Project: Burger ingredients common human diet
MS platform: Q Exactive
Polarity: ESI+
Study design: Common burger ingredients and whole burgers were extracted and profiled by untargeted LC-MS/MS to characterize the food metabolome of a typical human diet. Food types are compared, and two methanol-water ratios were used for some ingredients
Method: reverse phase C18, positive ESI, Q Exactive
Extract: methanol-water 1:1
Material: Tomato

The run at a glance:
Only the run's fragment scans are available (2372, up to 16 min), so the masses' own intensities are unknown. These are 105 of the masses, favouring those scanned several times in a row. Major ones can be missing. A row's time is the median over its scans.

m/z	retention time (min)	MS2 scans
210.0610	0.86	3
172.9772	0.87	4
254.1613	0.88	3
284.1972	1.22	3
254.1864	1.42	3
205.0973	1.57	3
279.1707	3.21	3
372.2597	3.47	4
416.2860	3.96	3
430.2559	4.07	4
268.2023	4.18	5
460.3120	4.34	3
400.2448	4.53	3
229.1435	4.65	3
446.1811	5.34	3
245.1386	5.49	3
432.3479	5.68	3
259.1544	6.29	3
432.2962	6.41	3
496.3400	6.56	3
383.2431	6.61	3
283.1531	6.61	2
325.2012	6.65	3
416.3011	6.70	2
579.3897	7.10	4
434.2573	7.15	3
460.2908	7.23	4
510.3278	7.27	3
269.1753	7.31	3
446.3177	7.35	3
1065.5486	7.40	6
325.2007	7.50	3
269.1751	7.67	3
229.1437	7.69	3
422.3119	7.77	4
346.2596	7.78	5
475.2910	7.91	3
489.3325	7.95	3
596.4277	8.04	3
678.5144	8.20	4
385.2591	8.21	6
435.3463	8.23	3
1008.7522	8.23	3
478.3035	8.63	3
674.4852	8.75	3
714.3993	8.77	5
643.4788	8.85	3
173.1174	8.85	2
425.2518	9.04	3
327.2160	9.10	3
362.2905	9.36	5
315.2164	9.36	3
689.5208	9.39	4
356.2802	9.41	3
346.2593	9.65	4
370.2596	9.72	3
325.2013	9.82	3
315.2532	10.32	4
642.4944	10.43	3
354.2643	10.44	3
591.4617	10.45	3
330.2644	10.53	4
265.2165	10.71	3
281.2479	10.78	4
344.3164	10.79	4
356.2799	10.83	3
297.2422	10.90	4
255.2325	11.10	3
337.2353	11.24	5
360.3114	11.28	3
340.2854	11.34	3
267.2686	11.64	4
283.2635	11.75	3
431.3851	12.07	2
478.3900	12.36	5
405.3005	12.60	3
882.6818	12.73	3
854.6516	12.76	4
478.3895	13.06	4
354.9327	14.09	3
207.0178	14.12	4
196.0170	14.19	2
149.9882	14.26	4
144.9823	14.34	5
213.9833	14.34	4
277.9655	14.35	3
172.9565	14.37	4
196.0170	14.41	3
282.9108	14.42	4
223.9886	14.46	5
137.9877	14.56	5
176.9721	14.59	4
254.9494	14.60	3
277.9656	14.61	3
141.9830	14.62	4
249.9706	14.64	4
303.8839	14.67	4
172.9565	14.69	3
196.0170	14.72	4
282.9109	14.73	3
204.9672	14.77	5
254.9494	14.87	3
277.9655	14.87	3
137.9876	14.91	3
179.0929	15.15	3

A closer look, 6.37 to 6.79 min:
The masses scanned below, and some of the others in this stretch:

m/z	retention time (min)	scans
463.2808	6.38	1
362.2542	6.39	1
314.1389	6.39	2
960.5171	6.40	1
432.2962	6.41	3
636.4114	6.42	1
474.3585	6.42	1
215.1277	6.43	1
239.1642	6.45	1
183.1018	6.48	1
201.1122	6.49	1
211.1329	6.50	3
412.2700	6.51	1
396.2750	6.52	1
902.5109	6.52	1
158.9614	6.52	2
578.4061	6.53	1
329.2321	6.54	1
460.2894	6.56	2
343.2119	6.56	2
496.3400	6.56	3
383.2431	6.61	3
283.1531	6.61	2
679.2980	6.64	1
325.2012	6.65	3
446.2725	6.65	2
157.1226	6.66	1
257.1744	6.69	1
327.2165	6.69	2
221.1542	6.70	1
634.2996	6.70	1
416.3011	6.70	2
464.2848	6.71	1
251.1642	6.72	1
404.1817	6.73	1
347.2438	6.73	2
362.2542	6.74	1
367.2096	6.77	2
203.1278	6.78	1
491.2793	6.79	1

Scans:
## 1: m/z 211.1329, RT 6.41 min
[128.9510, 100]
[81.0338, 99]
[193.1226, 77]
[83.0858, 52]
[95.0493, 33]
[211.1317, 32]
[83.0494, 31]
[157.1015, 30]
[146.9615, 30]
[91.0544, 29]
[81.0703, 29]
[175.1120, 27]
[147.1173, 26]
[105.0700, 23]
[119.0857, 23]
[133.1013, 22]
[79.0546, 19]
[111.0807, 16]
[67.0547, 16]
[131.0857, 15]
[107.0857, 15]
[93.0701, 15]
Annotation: C12H19O3+; most likely C12H18O3 as [M+H]+. No structure assigned. (p = 0.93).
Possible structures for C12H18O3 [M+H]+ (probability):
  2-furan-octanoic acid, O=C(O)CCCCCCCc1ccco1 (0.41)
  something else (0.59)
Annotated peaks:
  67.0547 = C5H7+
  79.0546 = C6H7+
  81.0338 = C5H5O+
  81.0703 = C6H9+
  83.0494 = C5H7O+
  83.0858 = C6H11+
  91.0544 = C7H7+
  93.0701 = C7H9+
  95.0493 = C6H7O+
  105.0700 = C8H9+
  107.0857 = C8H11+
  111.0807 = C7H11O+
  119.0857 = C9H11+ loss of C3H8O3
  131.0857 = C10H11+
  133.1013 = C10H13+ loss of C2H6O3
  147.1173 = C11H15+ loss of CH2O2 + H2O
  157.1015 = C12H13+ loss of 3 H2O
  175.1120 = C12H15O+ loss of 2 H2O
  193.1226 = C12H17O2+ loss of H2O
  211.1317 = C12H19O3+ (precursor)

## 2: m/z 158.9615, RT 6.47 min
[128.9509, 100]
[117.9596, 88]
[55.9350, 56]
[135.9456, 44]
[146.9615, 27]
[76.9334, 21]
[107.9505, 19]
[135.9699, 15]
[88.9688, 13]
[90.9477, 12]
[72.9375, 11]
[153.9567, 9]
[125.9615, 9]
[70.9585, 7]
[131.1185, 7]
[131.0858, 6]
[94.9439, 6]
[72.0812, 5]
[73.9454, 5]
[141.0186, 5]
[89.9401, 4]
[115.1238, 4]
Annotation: Likely salt cluster ion. (p = 0.80)

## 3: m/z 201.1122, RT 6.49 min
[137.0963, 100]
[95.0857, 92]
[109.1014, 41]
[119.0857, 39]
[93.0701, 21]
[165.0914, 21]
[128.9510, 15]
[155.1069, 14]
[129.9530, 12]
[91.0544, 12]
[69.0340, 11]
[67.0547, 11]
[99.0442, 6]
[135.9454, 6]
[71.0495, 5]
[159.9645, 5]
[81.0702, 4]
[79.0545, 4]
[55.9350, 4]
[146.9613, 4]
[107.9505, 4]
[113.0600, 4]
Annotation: Level 3: related to the [M+H]+ ion of Azelaic acid, O=C(O)CCCCCCCC(=O)O, with +C (+12.0000 Da). Ion C10H17O4+, neutral C10H16O4. The link is tentative.
Annotated peaks:
  67.0547 = C5H7+
  69.0340 = C4H5O+
  71.0495 = C4H7O+
  79.0545 = C6H7+
  81.0702 = C6H9+
  91.0544 = C7H7+
  93.0701 = C7H9+
  95.0857 = C7H11+
  99.0442 = C5H7O2+
  109.1014 = C8H13+ loss of C2H4O4
  119.0857 = C9H11+
  137.0963 = C9H13O+ loss of CH2O2 + H2O
  155.1069 = C9H15O2+ loss of CH2O2
  165.0914 = C10H13O2+ loss of 2 H2O

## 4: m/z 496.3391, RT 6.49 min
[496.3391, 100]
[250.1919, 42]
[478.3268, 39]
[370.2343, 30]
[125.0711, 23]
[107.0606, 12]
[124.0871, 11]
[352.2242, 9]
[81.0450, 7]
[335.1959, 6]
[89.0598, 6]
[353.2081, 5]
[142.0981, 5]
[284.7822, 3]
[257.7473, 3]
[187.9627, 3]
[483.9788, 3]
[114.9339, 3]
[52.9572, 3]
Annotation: Tentative composition C29H47NNaO4+. Another ion of the same compound would help confirm this.

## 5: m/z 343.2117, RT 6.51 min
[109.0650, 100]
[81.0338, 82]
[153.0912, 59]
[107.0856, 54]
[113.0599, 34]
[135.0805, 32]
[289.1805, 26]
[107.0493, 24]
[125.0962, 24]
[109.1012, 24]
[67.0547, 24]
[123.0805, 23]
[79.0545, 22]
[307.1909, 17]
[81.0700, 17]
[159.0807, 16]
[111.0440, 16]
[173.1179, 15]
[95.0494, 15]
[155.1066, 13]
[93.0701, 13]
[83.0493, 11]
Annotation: The ion is C18H31O6+. (p = 0.99).
Annotated peaks:
  67.0547 = C5H7+
  79.0545 = C6H7+
  81.0338 = C5H5O+
  81.0700 = C6H9+
  83.0493 = C5H7O+
  93.0701 = C7H9+
  95.0494 = C6H7O+
  107.0493 = C7H7O+
  107.0856 = C8H11+
  109.0650 = C7H9O+
  109.1012 = C8H13+
  111.0440 = C6H7O2+
  113.0599 = C6H9O2+
  123.0805 = C8H11O+
  125.0962 = C8H13O+
  135.0805 = C9H11O+
  153.0912 = C9H13O2+
  155.1066 = C9H15O2+
  159.0807 = C11H11O+
  173.1179 = C9H17O3+
  289.1805 = C18H25O3+ loss of 3 H2O
  307.1909 = C18H27O4+ loss of 2 H2O

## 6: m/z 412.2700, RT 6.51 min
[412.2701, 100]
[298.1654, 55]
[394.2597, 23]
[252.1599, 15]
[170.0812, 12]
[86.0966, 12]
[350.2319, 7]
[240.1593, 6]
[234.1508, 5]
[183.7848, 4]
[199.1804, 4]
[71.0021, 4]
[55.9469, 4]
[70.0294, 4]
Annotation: Tentative composition C22H38NO6+. (p = 0.75).
Annotated peaks:
  70.0294 = C3H4NO+
  86.0966 = C5H12N+
  170.0812 = C8H12NO3+
  240.1593 = C13H22NO3+
  252.1599 = C14H22NO3+
  298.1654 = C15H24NO5+
  350.2319 = C20H32NO4+ loss of C2H6O2
  394.2597 = C22H36NO5+ loss of H2O
  412.2701 = C22H38NO6+ (precursor)

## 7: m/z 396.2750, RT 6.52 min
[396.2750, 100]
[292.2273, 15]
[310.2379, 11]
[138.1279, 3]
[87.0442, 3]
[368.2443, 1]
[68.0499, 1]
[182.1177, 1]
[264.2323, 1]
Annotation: Tentative composition C22H38NO5+. (p = 0.77).
Annotated peaks:
  68.0499 = C4H6N+
  87.0442 = C4H7O2+
  138.1279 = C9H16N+
  292.2273 = C18H30NO2+
  310.2379 = C18H32NO3+ loss of C4H6O2
  368.2443 = C20H34NO5+ loss of C2H4
  396.2750 = C22H38NO5+ (precursor)

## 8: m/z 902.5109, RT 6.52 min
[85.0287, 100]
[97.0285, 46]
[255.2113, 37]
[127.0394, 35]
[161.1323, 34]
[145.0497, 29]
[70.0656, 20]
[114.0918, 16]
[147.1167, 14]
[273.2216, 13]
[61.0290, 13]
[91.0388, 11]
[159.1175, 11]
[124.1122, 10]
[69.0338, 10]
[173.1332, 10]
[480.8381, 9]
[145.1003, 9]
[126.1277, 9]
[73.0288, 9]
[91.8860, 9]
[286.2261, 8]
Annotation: C45H76NO17+; most likely C45H75NO17 as [M+H]+. No structure assigned. (p = 0.98). Likely class: Steroids and steroid derivatives.
Possible structures for C45H75NO17 [M+H]+ (probability):
  CC1CCC2(NC1)OC1CC3C4CCC5CC(OC6OC(CO)C(OC7OC(CO)C(O)C(O)C7OC7OC(CO)C(O)C(O)C7O)C(O)C6O)CCC5(C)C4CCC3(C)C1C2C (0.21)
  CC1CCC2(NC1)OC1CC3C4CCC5CC(OC6OC(CO)C(O)C(OC7OC(CO)C(O)C(O)C7O)C6OC6OC(CO)C(O)C(O)C6O)CCC5(C)C4CCC3(C)C1C2C (in silico) (0.05)
  CC1CCC2(NC1)OC1CC3C4CCC5(C)CCC(OC6OC(CO)C(OC7OC(CO)C(O)C(O)C7OC7OC(CO)C(O)C(O)C7O)C(O)C6O)CC5C4CCC3(C)C1C2C (0.03)
  something else (0.71)
Annotated peaks:
  61.0290 = C2H5O2+
  69.0338 = C4H5O+
  70.0656 = C4H8N+
  73.0288 = C3H5O2+
  85.0287 = C4H5O2+
  91.0388 = C3H7O3+
  97.0285 = C5H5O2+
  114.0918 = C6H12NO+
  124.1122 = C8H14N+
  126.1277 = C8H16N+
  127.0394 = C6H7O3+
  145.0497 = C6H9O4+
  147.1167 = C11H15+
  159.1175 = C12H15+
  161.1323 = C12H17+
  173.1332 = C13H17+
  255.2113 = C19H27+
  273.2216 = C19H29O+

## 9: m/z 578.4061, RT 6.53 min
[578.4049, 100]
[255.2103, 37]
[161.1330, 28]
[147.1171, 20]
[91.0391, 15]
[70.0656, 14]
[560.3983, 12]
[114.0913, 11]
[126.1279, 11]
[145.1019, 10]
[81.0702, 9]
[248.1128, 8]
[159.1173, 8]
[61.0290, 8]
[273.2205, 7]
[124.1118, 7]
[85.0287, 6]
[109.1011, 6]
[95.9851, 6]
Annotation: The ion is C33H56NO7+. (p = 1.00).
Annotated peaks:
  61.0290 = C2H5O2+
  70.0656 = C4H8N+
  81.0702 = C6H9+
  85.0287 = C4H5O2+
  91.0391 = C3H7O3+
  95.9851 = C4O3+•
  109.1011 = C8H13+
  114.0913 = C6H12NO+
  124.1118 = C8H14N+
  126.1279 = C8H16N+
  145.1019 = C11H13+
  147.1171 = C11H15+
  159.1173 = C12H15+
  161.1330 = C12H17+
  248.1128 = C10H18NO6+
  255.2103 = C19H27+
  578.4049 = C33H56NO7+ (precursor)

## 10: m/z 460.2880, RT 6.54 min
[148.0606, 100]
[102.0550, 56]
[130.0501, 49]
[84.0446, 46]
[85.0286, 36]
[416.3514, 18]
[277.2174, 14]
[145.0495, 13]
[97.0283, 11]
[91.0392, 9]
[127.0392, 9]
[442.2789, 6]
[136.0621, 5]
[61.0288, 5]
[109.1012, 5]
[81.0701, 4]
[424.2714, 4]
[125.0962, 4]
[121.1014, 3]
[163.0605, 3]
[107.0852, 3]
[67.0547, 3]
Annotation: Low-mass fragments fit 148.0606 C5H10NO4+, 136.0621 C5H6N5+, 130.0501 C5H8NO3+, 127.0392 C6H7O3+, 102.0550 C4H8NO2+, 97.0283 C5H5O2+, 91.0392 C3H7O3+, 85.0286 C4H5O2+, 84.0446 C4H6NO+. Often a marker: 84.0446 (glutamate or glutamine fragment); isomers are possible.

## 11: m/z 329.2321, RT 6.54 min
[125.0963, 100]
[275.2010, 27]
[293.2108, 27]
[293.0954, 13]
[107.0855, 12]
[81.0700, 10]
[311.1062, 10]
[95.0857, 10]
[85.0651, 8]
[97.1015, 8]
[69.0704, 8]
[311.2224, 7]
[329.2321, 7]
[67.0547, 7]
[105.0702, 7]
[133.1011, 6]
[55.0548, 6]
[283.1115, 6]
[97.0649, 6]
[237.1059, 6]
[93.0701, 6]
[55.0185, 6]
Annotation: The ion is C18H33O5+. (p = 1.00).
Annotated peaks:
  55.0185 = C3H3O+
  55.0548 = C4H7+
  67.0547 = C5H7+
  69.0704 = C5H9+
  81.0700 = C6H9+
  85.0651 = C5H9O+
  93.0701 = C7H9+
  95.0857 = C7H11+
  97.0649 = C6H9O+
  97.1015 = C7H13+
  105.0702 = C8H9+
  107.0855 = C8H11+
  125.0963 = C8H13O+
  133.1011 = C10H13+
  275.2010 = C18H27O2+ loss of 3 H2O
  293.2108 = C18H29O3+ loss of 2 H2O
  311.2224 = C18H31O4+ loss of H2O
  329.2321 = C18H33O5+ (precursor)

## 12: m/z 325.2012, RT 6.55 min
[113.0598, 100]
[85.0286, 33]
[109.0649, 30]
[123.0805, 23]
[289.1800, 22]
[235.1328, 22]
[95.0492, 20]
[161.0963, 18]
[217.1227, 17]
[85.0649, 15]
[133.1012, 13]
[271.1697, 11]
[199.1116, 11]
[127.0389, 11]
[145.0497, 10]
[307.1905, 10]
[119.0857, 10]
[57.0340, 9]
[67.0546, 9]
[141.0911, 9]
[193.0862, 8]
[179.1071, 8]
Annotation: The ion is C18H29O5+. (p = 0.95).
Annotated peaks:
  57.0340 = C3H5O+
  67.0546 = C5H7+
  85.0286 = C4H5O2+
  85.0649 = C5H9O+
  95.0492 = C6H7O+
  109.0649 = C7H9O+
  113.0598 = C6H9O2+
  119.0857 = C9H11+
  123.0805 = C8H11O+
  127.0389 = C6H7O3+
  133.1012 = C10H13+
  141.0911 = C8H13O2+
  145.0497 = C6H9O4+
  161.0963 = C11H13O+
  179.1071 = C11H15O2+
  193.0862 = C11H13O3+
  235.1328 = C14H19O3+ loss of C4H10O2
  271.1697 = C18H23O2+ loss of 3 H2O
  289.1800 = C18H25O3+ loss of 2 H2O
  307.1905 = C18H27O4+ loss of H2O

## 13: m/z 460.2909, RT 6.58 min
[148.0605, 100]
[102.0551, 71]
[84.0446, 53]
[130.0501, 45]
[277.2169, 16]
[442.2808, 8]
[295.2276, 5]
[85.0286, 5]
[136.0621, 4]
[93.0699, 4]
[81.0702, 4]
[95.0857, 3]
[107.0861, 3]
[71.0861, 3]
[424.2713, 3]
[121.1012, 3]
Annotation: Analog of 3-hydroxyhexadecanoyl glutamic acid (CCCCCCCCCCCCCC(O)CC(=O)NC(CCC(=O)O)C(=O)O); mass difference +58.0055, +C2H2O2. That gives C23H41NO8 ([M+H]+). The formula is firmer than the structure.
Annotated peaks:
  71.0861 = C5H11+
  81.0702 = C6H9+
  84.0446 = C4H6NO+
  85.0286 = C4H5O2+
  93.0699 = C7H9+
  95.0857 = C7H11+
  102.0551 = C4H8NO2+
  107.0861 = C8H11+
  130.0501 = C5H8NO3+
  148.0605 = C5H10NO4+
  277.2169 = C18H29O2+
  295.2276 = C18H31O3+
  424.2713 = C23H38NO6+ loss of 2 H2O
  442.2808 = C23H40NO7+ loss of H2O

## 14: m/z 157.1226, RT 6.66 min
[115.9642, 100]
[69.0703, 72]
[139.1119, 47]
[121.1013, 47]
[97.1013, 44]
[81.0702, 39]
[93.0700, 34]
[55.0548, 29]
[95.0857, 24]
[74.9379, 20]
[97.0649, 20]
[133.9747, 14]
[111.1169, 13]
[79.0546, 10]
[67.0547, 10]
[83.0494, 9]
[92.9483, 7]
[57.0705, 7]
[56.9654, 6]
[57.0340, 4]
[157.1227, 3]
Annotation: C9H17O2+; most likely C9H16O2 as [M+H]+. No structure assigned. (p = 0.91).
Possible structures for C9H16O2 [M+H]+ (probability):
  Delta-nonalactone, CCCCC1CCCC(=O)O1 (0.10)
  Allyl hexanoate, C=CCOC(=O)CCCCC (0.08)
  Hept-trans-2-en-1-yl acetate, CCCCC=CCOC(C)=O (0.06)
  8-ethyloxocan-2-one, CCC1CCCCCC(=O)O1 (0.06)
  -Nonanolactone, CCCCCC1CCC(=O)O1 (0.05)
  something else (0.65)
Annotated peaks:
  55.0548 = C4H7+
  57.0705 = C4H9+
  67.0547 = C5H7+ loss of C4H10O2
  69.0703 = C5H9+ loss of C4H8O2
  79.0546 = C6H7+
  81.0702 = C6H9+ loss of C3H8O2
  83.0494 = C5H7O+ loss of C4H10O
  93.0700 = C7H9+
  95.0857 = C7H11+ loss of C2H6O2
  97.0649 = C6H9O+ loss of C3H8O
  97.1013 = C7H13+ loss of C2H4O2
  111.1169 = C8H15+ loss of CH2O2
  139.1119 = C9H15O+ loss of H2O
  157.1227 = C9H17O2+ (precursor)

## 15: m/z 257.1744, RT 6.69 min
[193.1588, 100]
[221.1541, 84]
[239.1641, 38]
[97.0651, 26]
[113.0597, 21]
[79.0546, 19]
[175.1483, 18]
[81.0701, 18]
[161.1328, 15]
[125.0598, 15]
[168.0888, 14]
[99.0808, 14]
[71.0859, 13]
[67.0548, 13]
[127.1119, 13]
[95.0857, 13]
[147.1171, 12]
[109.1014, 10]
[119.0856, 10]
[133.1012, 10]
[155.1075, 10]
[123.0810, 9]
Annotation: C14H25O4+; most likely C14H24O4 as [M+H]+. No structure assigned. (p = 0.93).
Annotated peaks:
  67.0548 = C5H7+
  71.0859 = C5H11+
  79.0546 = C6H7+
  81.0701 = C6H9+
  95.0857 = C7H11+
  97.0651 = C6H9O+
  99.0808 = C6H11O+
  109.1014 = C8H13+
  113.0597 = C6H9O2+
  119.0856 = C9H11+
  123.0810 = C8H11O+
  125.0598 = C7H9O2+
  127.1119 = C8H15O+
  133.1012 = C10H13+
  147.1171 = C11H15+
  155.1075 = C9H15O2+
  161.1328 = C12H17+
  175.1483 = C13H19+
  193.1588 = C13H21O+ loss of CH2O2 + H2O
  221.1541 = C14H21O2+ loss of 2 H2O
  239.1641 = C14H23O3+ loss of H2O

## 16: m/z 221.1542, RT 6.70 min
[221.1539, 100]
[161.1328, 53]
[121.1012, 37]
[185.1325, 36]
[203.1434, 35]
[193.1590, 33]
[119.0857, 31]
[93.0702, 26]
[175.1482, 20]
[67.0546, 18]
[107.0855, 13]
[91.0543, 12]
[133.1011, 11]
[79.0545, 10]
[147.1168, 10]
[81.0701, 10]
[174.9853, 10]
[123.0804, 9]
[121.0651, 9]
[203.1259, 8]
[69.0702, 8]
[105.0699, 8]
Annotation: The ion is C14H21O2+. (p = 1.00).
Annotated peaks:
  67.0546 = C5H7+
  69.0702 = C5H9+
  79.0545 = C6H7+
  81.0701 = C6H9+
  91.0543 = C7H7+
  93.0702 = C7H9+
  105.0699 = C8H9+
  107.0855 = C8H11+
  119.0857 = C9H11+
  121.0651 = C8H9O+
  123.0804 = C8H11O+ loss of C6H10O
  133.1011 = C10H13+ loss of C4H8O2
  147.1168 = C11H15+ loss of C3H6O2
  161.1328 = C12H17+ loss of C2H4O2
  175.1482 = C13H19+ loss of CH2O2
  185.1325 = C14H17+ loss of 2 H2O
  193.1590 = C13H21O+ loss of CO
  203.1434 = C14H19O+ loss of H2O
  221.1539 = C14H21O2+ (precursor)

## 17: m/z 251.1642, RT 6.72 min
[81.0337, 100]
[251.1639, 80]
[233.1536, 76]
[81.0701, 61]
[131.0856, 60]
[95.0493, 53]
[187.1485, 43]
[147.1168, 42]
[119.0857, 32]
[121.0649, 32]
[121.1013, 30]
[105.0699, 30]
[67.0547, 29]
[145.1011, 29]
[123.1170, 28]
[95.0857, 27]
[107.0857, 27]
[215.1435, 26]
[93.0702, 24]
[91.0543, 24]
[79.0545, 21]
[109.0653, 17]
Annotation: The ion is C15H23O3+. (p = 1.00).
Annotated peaks:
  67.0547 = C5H7+
  79.0545 = C6H7+
  81.0337 = C5H5O+
  81.0701 = C6H9+
  91.0543 = C7H7+
  93.0702 = C7H9+
  95.0493 = C6H7O+
  95.0857 = C7H11+
  105.0699 = C8H9+
  107.0857 = C8H11+
  109.0653 = C7H9O+
  119.0857 = C9H11+
  121.0649 = C8H9O+
  123.1170 = C9H15+
  131.0856 = C10H11+
  145.1011 = C11H13+
  147.1168 = C11H15+
  187.1485 = C14H19+ loss of CH2O2 + H2O
  215.1435 = C15H19O+ loss of 2 H2O
  233.1536 = C15H21O2+ loss of H2O
  251.1639 = C15H23O3+ (precursor)

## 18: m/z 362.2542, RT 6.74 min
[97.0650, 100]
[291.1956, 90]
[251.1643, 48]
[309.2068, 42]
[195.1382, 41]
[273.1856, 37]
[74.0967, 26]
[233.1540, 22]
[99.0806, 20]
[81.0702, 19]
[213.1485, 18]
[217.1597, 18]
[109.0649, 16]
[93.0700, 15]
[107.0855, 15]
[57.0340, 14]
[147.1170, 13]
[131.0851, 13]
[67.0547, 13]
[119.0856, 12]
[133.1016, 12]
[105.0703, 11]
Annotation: The ion is C18H36NO6+. (p = 0.98).
Annotated peaks:
  57.0340 = C3H5O+
  67.0547 = C5H7+
  81.0702 = C6H9+
  93.0700 = C7H9+
  97.0650 = C6H9O+
  99.0806 = C6H11O+
  105.0703 = C8H9+
  107.0855 = C8H11+
  109.0649 = C7H9O+
  119.0856 = C9H11+
  131.0851 = C10H11+
  133.1016 = C10H13+
  147.1170 = C11H15+
  195.1382 = C12H19O2+
  213.1485 = C12H21O3+
  217.1597 = C15H21O+
  233.1540 = C15H21O2+
  251.1643 = C15H23O3+
  273.1856 = C18H25O2+
  291.1956 = C18H27O3+
  309.2068 = C18H29O4+ loss of 2 H2O + NH3

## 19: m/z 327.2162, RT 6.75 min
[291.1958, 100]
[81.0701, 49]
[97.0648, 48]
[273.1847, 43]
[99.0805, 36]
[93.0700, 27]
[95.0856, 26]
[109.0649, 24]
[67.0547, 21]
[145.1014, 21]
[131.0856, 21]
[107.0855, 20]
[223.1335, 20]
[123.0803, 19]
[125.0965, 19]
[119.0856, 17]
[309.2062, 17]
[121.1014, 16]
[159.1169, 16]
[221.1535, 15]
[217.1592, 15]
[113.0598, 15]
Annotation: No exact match. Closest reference: FA 18:2;O3 ([M+H-H2O]+ 311.2217), shifted by +15.9949 (+O). Ion formula C18H31O5+. Likely change: an extra oxygen (hydroxylated or oxidized form). Treat the relationship as a lead only.
Annotated peaks:
  67.0547 = C5H7+
  81.0701 = C6H9+
  93.0700 = C7H9+
  95.0856 = C7H11+
  97.0648 = C6H9O+
  99.0805 = C6H11O+
  107.0855 = C8H11+
  109.0649 = C7H9O+
  113.0598 = C6H9O2+
  119.0856 = C9H11+
  123.0803 = C8H11O+
  125.0965 = C8H13O+
  131.0856 = C10H11+
  145.1014 = C11H13+
  159.1169 = C12H15+
  273.1847 = C18H25O2+ loss of 3 H2O
  291.1958 = C18H27O3+ loss of 2 H2O
  309.2062 = C18H29O4+ loss of H2O

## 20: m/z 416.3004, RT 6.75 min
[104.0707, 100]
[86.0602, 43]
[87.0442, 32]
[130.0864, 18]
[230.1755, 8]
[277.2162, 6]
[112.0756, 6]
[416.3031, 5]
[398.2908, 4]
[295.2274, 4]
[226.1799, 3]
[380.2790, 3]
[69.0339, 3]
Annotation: C22H42NO6+; most likely C22H41NO6 as [M+H]+. No structure assigned. (p = 0.73).
Annotated peaks:
  86.0602 = C4H8NO+
  87.0442 = C4H7O2+
  104.0707 = C4H10NO2+
  112.0756 = C6H10NO+
  130.0864 = C6H12NO2+
  230.1755 = C12H24NO3+
  398.2908 = C22H40NO5+ loss of H2O
  416.3031 = C22H42NO6+ (precursor)

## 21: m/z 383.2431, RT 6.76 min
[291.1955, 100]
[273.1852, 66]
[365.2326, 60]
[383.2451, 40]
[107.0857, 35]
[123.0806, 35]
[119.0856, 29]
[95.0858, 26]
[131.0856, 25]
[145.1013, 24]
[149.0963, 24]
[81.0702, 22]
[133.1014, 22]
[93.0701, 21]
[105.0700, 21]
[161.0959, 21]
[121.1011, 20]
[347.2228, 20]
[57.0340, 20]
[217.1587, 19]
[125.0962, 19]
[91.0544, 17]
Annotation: Tentative composition C21H35O6+. (p = 0.53).
Annotated peaks:
  57.0340 = C3H5O+
  81.0702 = C6H9+
  91.0544 = C7H7+
  93.0701 = C7H9+
  95.0858 = C7H11+
  105.0700 = C8H9+
  107.0857 = C8H11+
  119.0856 = C9H11+
  123.0806 = C8H11O+
  125.0962 = C8H13O+
  131.0856 = C10H11+
  133.1014 = C10H13+
  145.1013 = C11H13+
  149.0963 = C10H13O+
  161.0959 = C11H13O+
  217.1587 = C15H21O+
  273.1852 = C18H25O2+
  291.1955 = C18H27O3+ loss of C3H8O3
  347.2228 = C21H31O4+ loss of 2 H2O
  365.2326 = C21H33O5+ loss of H2O
  383.2451 = C21H35O6+ (precursor)

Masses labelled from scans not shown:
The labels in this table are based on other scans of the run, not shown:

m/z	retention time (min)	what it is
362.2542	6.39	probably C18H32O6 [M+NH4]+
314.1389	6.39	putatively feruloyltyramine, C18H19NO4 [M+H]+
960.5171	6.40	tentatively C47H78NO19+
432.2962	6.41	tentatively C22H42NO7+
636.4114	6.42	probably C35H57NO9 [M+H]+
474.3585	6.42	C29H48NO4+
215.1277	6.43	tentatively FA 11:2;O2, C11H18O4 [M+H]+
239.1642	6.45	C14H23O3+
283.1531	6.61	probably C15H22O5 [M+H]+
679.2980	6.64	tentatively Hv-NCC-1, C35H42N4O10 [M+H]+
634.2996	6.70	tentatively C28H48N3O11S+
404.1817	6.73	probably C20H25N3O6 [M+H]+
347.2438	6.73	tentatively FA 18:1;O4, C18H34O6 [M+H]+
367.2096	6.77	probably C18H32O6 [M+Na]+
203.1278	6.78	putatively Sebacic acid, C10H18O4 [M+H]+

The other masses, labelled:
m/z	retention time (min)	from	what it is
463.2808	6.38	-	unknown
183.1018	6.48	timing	probably [M+H-H2O]+ of the molecule that gives 201.1122 (C10H16O4)
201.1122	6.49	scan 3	probably C10H16O4 [M+H]+
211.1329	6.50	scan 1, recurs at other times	probably C12H18O3 [M+H]+ (perhaps background, or a peak's tail)
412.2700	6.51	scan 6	tentatively C22H38NO6+
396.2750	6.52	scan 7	tentatively C22H38NO5+
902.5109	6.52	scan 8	probably C45H75NO17 [M+H]+
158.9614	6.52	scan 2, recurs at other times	probably a salt cluster ion (perhaps background, or a peak's tail)
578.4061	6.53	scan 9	C33H56NO7+
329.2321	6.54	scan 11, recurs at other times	C18H33O5+ (perhaps background, or a peak's tail)
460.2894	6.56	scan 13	probably C23H41NO8 [M+H]+
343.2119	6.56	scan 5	C18H31O6+
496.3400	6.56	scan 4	tentatively C29H47NNaO4+
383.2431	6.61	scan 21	tentatively C21H35O6+
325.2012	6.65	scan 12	C18H29O5+
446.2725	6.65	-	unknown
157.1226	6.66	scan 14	probably C9H16O2 [M+H]+
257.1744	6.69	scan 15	probably C14H24O4 [M+H]+
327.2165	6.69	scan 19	C18H31O5+
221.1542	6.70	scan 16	C14H21O2+
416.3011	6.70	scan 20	probably C22H41NO6 [M+H]+
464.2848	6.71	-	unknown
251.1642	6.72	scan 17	C15H23O3+
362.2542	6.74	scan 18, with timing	probably [M+NH4]+ of the molecule that gives 367.2096 (C18H32O6)
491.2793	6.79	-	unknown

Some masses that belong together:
- At 6.49 min, 2 masses probably come from one molecule, C10H16O4: 201.1122 [M+H]+ and 183.1018 [M+H-H2O]+.
- At 6.77 min, 2 masses probably come from one molecule, C18H32O6: 367.2096 [M+Na]+ and 362.2542 [M+NH4]+.